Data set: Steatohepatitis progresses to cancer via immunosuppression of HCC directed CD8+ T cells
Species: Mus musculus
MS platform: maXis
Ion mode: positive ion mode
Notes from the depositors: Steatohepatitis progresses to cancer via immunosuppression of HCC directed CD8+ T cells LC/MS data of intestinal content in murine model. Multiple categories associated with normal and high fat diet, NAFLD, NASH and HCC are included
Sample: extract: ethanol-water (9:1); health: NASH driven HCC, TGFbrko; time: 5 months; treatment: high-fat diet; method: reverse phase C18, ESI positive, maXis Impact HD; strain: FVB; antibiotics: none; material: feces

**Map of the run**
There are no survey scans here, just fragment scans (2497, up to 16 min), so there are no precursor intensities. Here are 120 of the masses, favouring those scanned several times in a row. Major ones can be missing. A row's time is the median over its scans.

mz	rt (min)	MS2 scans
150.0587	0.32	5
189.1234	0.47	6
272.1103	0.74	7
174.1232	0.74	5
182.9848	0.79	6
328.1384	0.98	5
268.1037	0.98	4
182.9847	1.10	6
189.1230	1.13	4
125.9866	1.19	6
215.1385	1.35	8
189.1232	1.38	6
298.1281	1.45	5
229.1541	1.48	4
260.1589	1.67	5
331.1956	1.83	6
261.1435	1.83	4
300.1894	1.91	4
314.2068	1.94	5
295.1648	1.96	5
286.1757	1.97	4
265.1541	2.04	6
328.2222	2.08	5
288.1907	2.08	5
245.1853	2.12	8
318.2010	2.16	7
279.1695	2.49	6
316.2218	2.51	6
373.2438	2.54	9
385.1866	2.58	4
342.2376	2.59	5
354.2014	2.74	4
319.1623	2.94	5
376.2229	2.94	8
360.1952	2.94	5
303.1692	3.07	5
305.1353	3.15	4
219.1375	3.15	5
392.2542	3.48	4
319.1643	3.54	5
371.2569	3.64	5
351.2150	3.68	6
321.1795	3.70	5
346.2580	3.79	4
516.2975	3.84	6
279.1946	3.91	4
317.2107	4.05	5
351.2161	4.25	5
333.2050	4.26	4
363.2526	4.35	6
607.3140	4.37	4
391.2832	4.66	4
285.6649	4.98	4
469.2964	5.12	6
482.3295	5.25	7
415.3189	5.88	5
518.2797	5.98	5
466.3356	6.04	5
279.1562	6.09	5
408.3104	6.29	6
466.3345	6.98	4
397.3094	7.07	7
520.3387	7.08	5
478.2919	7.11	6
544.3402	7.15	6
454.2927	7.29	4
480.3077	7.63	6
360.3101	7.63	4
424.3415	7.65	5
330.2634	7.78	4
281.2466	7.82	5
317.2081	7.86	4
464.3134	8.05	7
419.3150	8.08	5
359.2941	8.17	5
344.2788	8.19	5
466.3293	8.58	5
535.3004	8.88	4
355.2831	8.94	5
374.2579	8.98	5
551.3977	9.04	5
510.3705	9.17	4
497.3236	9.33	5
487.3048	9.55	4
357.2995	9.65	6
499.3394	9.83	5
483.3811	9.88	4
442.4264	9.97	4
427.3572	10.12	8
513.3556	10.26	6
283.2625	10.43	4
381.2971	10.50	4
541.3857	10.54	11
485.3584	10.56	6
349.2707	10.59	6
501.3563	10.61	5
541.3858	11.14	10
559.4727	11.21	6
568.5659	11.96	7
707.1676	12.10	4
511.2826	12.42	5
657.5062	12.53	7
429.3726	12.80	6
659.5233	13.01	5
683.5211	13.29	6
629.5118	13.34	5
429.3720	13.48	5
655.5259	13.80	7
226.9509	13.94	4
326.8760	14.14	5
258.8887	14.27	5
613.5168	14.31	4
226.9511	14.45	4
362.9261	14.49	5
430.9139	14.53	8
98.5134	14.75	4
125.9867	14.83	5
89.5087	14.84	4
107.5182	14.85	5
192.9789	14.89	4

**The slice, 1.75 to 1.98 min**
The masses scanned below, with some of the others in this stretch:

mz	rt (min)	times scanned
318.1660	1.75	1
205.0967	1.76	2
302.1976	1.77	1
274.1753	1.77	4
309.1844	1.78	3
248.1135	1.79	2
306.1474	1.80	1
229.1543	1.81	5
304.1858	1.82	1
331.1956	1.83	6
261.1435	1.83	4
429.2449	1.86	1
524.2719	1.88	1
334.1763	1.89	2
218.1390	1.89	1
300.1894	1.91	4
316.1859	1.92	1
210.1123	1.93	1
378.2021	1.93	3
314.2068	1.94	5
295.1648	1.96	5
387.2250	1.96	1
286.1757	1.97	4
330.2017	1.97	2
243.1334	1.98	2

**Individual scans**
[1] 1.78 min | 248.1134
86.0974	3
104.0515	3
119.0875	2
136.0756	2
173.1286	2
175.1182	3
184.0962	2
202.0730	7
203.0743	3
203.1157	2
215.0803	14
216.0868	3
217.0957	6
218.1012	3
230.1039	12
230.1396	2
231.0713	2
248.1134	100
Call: Ion formula probably C11H14N5O2+.
Fragment ions:
  248.1134 C11H14N5O2+ precursor
  230.1039 C11H12N5O+
  217.0957 C10H11N5O+•
  216.0868 C10H10N5O+
  215.0803 C10H9N5O+•
  203.1157 C10H13N5+•
  202.0730 C9H8N5O+
  184.0962 C7H12N4O2+•
  136.0756 C8H10NO+

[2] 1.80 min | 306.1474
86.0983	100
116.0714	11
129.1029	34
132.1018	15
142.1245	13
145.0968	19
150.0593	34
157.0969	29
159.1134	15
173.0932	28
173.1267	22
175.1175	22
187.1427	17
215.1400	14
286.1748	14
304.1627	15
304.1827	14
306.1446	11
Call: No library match. No formula scored well. Fragments with one fitting formula: 145.0968 C6H13N2O2+, 129.1029 C6H13N2O+, 116.0714 C5H10NO2+.

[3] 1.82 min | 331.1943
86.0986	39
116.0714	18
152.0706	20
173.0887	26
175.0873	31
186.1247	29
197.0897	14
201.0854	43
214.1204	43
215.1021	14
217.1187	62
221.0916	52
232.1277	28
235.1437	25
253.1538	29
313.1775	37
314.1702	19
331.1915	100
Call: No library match. No formula scored well. Fragments with one fitting formula: 116.0714 C5H10NO2+.

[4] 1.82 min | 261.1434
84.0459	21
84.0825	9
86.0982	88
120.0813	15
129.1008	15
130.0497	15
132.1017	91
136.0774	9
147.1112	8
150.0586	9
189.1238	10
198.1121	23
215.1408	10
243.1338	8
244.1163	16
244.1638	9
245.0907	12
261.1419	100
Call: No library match. No formula scored well. Neutral losses: C5H7NO3 to 132.1017, C5H8O4 to 129.1008. Fragments with one fitting formula: 130.0497 C5H8NO3+, 120.0813 C8H10N+. Often a marker: 120.0813 (phenylalanine immonium); isomers are possible.

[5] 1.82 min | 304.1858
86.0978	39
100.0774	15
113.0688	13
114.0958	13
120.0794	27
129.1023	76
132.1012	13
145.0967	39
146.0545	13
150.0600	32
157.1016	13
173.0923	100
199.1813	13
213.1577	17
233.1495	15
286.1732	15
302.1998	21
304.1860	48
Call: Ion C13H26N3O5+, likely [M+H]+ of C13H25N3O5; structure open.
Fragment ions:
  304.1860 C13H26N3O5+ precursor
  233.1495 C10H21N2O4+
  199.1813 C11H23N2O+
  173.0923 C7H13N2O3+
  157.1016 C12H13+
  145.0967 C6H13N2O2+
  132.1012 C6H14NO2+
  129.1023 C6H13N2O+

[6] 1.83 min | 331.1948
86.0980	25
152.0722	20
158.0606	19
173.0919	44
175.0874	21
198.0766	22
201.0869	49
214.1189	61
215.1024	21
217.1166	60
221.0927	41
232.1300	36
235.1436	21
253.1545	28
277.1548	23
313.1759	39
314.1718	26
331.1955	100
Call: Ion formula probably C14H27N4O5+. A better scan would help confirm this.
Fragment ions:
  331.1955 C14H27N4O5+ precursor
  314.1718 C14H24N3O5+
  253.1545 C13H21N2O3+
  235.1436 C13H19N2O2+
  232.1300 C9H18N3O4+
  221.0927 C11H13N2O3+
  215.1024 C9H15N2O4+
  214.1189 C9H16N3O3+
  201.0869 C8H13N2O4+
  198.0766 C9H12NO4+
  175.0874 C10H11N2O+
  173.0919 C7H13N2O3+
  158.0606 C10H8NO+

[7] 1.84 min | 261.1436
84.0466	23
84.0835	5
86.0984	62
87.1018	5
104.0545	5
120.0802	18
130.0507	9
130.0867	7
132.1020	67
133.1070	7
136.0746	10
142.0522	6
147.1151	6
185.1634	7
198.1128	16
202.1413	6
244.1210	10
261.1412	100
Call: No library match. No formula scored well. Neutral losses: C5H7NO3 to 132.1020. Fragments with one fitting formula: 130.0867 C6H12NO2+, 130.0507 C5H8NO3+.

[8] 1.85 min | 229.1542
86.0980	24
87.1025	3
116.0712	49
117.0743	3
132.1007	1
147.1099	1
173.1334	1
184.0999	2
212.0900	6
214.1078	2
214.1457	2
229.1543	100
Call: Ion C11H21N2O3+, likely [M+H]+ of C11H20N2O3; structure open. A better scan would help confirm this.
Fragment ions:
  229.1543 C11H21N2O3+ precursor
  116.0712 C5H10NO2+

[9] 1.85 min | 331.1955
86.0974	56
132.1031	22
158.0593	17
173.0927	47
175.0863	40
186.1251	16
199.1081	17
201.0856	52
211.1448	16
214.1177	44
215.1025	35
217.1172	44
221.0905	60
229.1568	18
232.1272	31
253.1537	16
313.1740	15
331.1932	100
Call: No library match. No formula scored well. Fragments with one fitting formula: 86.0974 C5H12N+. Often a marker: 86.0974 (leucine or isoleucine immonium); isomers are possible.

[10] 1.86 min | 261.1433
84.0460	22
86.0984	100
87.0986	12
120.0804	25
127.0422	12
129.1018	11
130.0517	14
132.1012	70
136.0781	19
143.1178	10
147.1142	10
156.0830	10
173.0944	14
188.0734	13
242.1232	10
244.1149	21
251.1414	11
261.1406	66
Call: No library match. No formula scored well. Neutral losses: C5H7NO3 to 132.1012, C5H8O4 to 129.1018. Fragments with one fitting formula: 120.0804 C8H10N+. Often a marker: 120.0804 (phenylalanine immonium); isomers are possible.

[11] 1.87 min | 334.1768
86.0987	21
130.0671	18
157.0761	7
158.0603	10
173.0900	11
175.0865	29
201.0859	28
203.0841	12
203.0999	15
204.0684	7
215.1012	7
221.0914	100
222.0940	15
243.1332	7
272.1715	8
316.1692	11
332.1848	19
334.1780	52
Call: Ion C17H24N3O4+, likely [M+H]+ of C17H23N3O4; structure open. A better scan would help confirm this.
Fragment ions:
  334.1780 C17H24N3O4+ precursor
  243.1332 C11H19N2O4+
  221.0914 C11H13N2O3+
  201.0859 C8H13N2O4+
  175.0865 C10H11N2O+
  158.0603 C10H8NO+
  157.0761 C10H9N2+

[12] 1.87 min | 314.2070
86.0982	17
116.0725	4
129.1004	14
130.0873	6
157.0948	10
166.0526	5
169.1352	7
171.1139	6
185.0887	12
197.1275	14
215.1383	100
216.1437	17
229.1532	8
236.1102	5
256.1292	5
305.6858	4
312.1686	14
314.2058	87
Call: Ion C15H28N3O4+, likely [M+H]+ of C15H27N3O4; structure open. A better scan would help confirm this.
Fragment ions:
  314.2058 C15H28N3O4+ precursor
  256.1292 C11H18N3O4+
  215.1383 C10H19N2O3+
  197.1275 C10H17N2O2+
  171.1139 C8H15N2O2+
  130.0873 C6H12NO2+

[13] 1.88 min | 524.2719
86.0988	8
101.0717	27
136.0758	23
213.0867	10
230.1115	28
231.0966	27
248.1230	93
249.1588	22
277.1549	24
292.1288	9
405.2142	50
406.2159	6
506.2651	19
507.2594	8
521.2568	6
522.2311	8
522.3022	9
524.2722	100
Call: Ion formula probably C24H38N5O8+.
Fragment ions:
  524.2722 C24H38N5O8+ precursor
  405.2142 C20H29N4O5+
  292.1288 C14H18N3O4+
  277.1549 C15H21N2O3+
  248.1230 C9H18N3O5+
  213.0867 C9H13N2O4+
  136.0758 C8H10NO+
  101.0717 C4H9N2O+

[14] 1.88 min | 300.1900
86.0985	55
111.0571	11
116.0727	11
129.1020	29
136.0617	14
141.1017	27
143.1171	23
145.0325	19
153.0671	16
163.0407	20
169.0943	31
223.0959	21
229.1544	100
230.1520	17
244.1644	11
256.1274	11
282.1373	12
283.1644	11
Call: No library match. No formula scored well. Neutral losses: NH3 to 283.1644.

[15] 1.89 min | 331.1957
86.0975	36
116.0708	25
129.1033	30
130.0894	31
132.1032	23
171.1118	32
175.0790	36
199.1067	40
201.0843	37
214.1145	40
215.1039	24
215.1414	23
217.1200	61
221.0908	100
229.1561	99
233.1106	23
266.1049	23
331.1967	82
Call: The ion is C14H27N4O5+. A better scan would help confirm this.

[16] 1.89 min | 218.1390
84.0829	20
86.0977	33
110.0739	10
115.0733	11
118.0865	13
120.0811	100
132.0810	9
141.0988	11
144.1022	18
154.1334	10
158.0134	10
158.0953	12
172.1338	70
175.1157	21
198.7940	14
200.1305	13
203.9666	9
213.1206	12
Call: The ion is C10H20NO4+.
Fragment ions:
  172.1338 C9H18NO2+
  144.1022 C7H14NO2+
  132.0810 C9H10N+
  120.0811 C8H10N+
  118.0865 C5H12NO2+

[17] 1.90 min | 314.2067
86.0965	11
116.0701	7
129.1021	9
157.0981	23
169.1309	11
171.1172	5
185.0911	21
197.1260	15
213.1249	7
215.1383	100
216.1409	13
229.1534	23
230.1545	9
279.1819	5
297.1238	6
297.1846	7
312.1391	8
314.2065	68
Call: Ion C15H28N3O4+, likely [M+H]+ of C15H27N3O4; structure open.
Candidates for C15H27N3O4 [M+H]+, with the chance of each:
  Val-Pro-Val, CC(C)C(N)C(=O)N1CCCC1C(=O)NC(C(=O)O)C(C)C (21%)
  Pro-Val-Val, CC(C)C(NC(=O)C(NC(=O)C1CCCN1)C(C)C)C(=O)O (7%)
  none of these (72%)
Fragment ions:
  314.2065 C15H28N3O4+ precursor
  215.1383 C10H19N2O3+
  213.1249 C10H17N2O3+
  185.0911 C8H13N2O3+
  171.1172 C13H15+
  157.0981 C7H13N2O2+
  129.1021 C6H13N2O+
  116.0701 C5H10NO2+
  86.0965 C5H12N+

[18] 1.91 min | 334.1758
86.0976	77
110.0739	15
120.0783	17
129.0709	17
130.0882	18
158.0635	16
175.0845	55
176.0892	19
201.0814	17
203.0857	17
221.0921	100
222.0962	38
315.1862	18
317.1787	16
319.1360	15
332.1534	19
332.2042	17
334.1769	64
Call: Ion formula probably C17H24N3O4+.

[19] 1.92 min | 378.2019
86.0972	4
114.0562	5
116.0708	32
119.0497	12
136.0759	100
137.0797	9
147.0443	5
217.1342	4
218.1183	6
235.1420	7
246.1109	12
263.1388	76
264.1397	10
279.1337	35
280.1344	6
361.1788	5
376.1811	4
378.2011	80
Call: Tentatively Val-Tyr-Pro, CC(C)C(N)C(=O)NC(Cc1ccc(O)cc1)C(=O)N1CCCC1C(=O)O or a related isomer (C19H27N3O5, [M+H]+). Likely class: Carboxylic acids and derivatives.
Candidates for C19H27N3O5 [M+H]+, with the chance of each:
  Val-Tyr-Pro, CC(C)C(N)C(=O)NC(Cc1ccc(O)cc1)C(=O)N1CCCC1C(=O)O (13%)
  NCCCCC(=O)NC(Cc1ccc(O)cc1)C(=O)N1CCCC1C(=O)O (in silico) (11%)
  Tyr-Val-Pro, CC(C)C(NC(=O)C(N)Cc1ccc(O)cc1)C(=O)N1CCCC1C(=O)O (7%)
  none of these (69%)
Fragment ions:
  378.2011 C19H28N3O5+ precursor
  279.1337 C14H19N2O4+
  263.1388 C14H19N2O3+
  218.1183 C13H16NO2+
  217.1342 C13H17N2O+
  147.0443 C9H7O2+
  136.0759 C8H10NO+
  119.0497 C8H7O+
  116.0708 C5H10NO2+
  86.0972 C5H12N+

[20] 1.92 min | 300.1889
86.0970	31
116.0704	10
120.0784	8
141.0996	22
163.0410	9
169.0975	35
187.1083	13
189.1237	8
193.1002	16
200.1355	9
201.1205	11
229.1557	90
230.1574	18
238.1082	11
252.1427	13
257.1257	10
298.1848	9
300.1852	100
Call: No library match. No formula scored well. Fragments with one fitting formula: 116.0704 C5H10NO2+, 86.0970 C5H12N+. Often a marker: 86.0970 (leucine or isoleucine immonium); isomers are possible.

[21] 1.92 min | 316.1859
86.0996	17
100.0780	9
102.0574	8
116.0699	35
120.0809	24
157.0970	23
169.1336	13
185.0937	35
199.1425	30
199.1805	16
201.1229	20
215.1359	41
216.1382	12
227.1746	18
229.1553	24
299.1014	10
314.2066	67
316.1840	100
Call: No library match. No formula scored well. Fragments with one fitting formula: 120.0809 C8H10N+, 116.0699 C5H10NO2+. Often a marker: 120.0809 (phenylalanine immonium); isomers are possible.

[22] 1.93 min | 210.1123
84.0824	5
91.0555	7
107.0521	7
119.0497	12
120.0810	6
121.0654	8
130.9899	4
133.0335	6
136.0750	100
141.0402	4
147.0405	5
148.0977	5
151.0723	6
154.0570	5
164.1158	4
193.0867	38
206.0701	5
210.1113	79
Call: [M+H]+ of C11H15NO3, probably Tyrosine ethyl ester, CCOC(=O)C(N)Cc1ccc(O)cc1. Likely class: Carboxylic acids and derivatives. A better scan would help confirm this.
Candidates for C11H15NO3 [M+H]+, with the chance of each:
  Tyrosine ethyl ester, CCOC(=O)C(N)Cc1ccc(O)cc1 (73%)
  none of these (27%)
Fragment ions:
  210.1113 C11H16NO3+ precursor
  193.0867 C11H13O3+
  136.0750 C8H10NO+ tyrosine immonium
  121.0654 C8H9O+
  120.0810 C8H10N+ phenylalanine immonium
  119.0497 C8H7O+

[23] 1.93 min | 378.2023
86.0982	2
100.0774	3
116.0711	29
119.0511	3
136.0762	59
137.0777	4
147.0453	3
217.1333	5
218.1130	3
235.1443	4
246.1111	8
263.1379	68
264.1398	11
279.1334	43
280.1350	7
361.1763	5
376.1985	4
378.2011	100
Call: Tentatively Val-Tyr-Pro, CC(C)C(N)C(=O)NC(Cc1ccc(O)cc1)C(=O)N1CCCC1C(=O)O or a related isomer (C19H27N3O5, [M+H]+).
Candidates for C19H27N3O5 [M+H]+, with the chance of each:
  Val-Tyr-Pro, CC(C)C(N)C(=O)NC(Cc1ccc(O)cc1)C(=O)N1CCCC1C(=O)O (13%)
  NCCCCC(=O)NC(Cc1ccc(O)cc1)C(=O)N1CCCC1C(=O)O (in silico) (11%)
  Tyr-Val-Pro, CC(C)C(NC(=O)C(N)Cc1ccc(O)cc1)C(=O)N1CCCC1C(=O)O (7%)
  none of these (69%)
Fragment ions:
  378.2011 C19H28N3O5+ precursor
  361.1763 C19H25N2O5+
  279.1334 C14H19N2O4+
  263.1379 C14H19N2O3+
  235.1443 C13H19N2O2+
  218.1130 C8H16N3O4+
  217.1333 C13H17N2O+
  136.0762 C8H10NO+
  116.0711 C5H10NO2+

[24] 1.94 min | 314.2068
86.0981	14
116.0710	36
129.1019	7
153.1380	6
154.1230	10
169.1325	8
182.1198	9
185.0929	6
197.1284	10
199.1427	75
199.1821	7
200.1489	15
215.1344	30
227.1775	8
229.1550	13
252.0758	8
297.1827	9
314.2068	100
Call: The ion is C15H28N3O4+. A better scan would help confirm this.

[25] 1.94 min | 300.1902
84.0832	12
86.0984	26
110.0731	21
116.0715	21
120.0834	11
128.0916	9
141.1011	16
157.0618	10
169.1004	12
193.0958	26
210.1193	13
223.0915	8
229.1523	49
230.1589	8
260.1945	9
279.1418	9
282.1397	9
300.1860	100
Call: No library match. No formula scored well. Fragments with one fitting formula: 116.0715 C5H10NO2+.

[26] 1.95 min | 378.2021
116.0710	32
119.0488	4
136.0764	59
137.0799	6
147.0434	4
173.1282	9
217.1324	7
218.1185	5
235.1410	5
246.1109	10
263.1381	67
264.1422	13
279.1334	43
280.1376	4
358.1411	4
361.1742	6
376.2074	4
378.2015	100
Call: Tentatively Val-Tyr-Pro, CC(C)C(N)C(=O)NC(Cc1ccc(O)cc1)C(=O)N1CCCC1C(=O)O or a related isomer (C19H27N3O5, [M+H]+). Likely class: Carboxylic acids and derivatives.
Candidates for C19H27N3O5 [M+H]+, with the chance of each:
  Val-Tyr-Pro, CC(C)C(N)C(=O)NC(Cc1ccc(O)cc1)C(=O)N1CCCC1C(=O)O (13%)
  NCCCCC(=O)NC(Cc1ccc(O)cc1)C(=O)N1CCCC1C(=O)O (in silico) (11%)
  Tyr-Val-Pro, CC(C)C(NC(=O)C(N)Cc1ccc(O)cc1)C(=O)N1CCCC1C(=O)O (7%)
  none of these (69%)
Fragment ions:
  378.2015 C19H28N3O5+ precursor
  361.1742 C19H25N2O5+
  279.1334 C14H19N2O4+
  263.1381 C14H19N2O3+
  218.1185 C13H16NO2+
  217.1324 C13H17N2O+
  173.1282 C8H17N2O2+
  147.0434 C9H7O2+
  136.0764 C8H10NO+
  119.0488 C8H7O+
  116.0710 C5H10NO2+

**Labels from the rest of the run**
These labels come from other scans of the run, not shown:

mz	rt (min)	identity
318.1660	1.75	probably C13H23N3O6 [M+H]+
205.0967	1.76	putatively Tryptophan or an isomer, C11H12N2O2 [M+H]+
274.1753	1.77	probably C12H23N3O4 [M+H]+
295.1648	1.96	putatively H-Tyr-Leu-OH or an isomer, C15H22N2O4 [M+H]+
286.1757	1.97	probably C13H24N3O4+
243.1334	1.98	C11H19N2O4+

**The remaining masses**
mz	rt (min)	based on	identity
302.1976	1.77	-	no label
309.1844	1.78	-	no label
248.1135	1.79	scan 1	tentatively C11H14N5O2+
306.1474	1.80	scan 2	no label
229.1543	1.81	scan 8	probably C11H20N2O3 [M+H]+
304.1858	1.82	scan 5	probably C13H25N3O5 [M+H]+
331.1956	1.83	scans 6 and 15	tentatively C14H27N4O5+
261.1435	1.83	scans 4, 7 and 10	no label
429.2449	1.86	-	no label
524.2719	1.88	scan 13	tentatively C24H38N5O8+
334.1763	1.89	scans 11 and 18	probably C17H23N3O4 [M+H]+
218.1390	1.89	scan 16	C10H20NO4+
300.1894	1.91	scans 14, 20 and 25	no label
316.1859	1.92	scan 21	no label
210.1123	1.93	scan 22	likely Tyrosine ethyl ester, C11H15NO3 [M+H]+
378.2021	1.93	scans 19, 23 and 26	tentatively Val-Tyr-Pro or an isomer, C19H27N3O5 [M+H]+
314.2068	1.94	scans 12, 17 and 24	probably C15H27N3O4 [M+H]+
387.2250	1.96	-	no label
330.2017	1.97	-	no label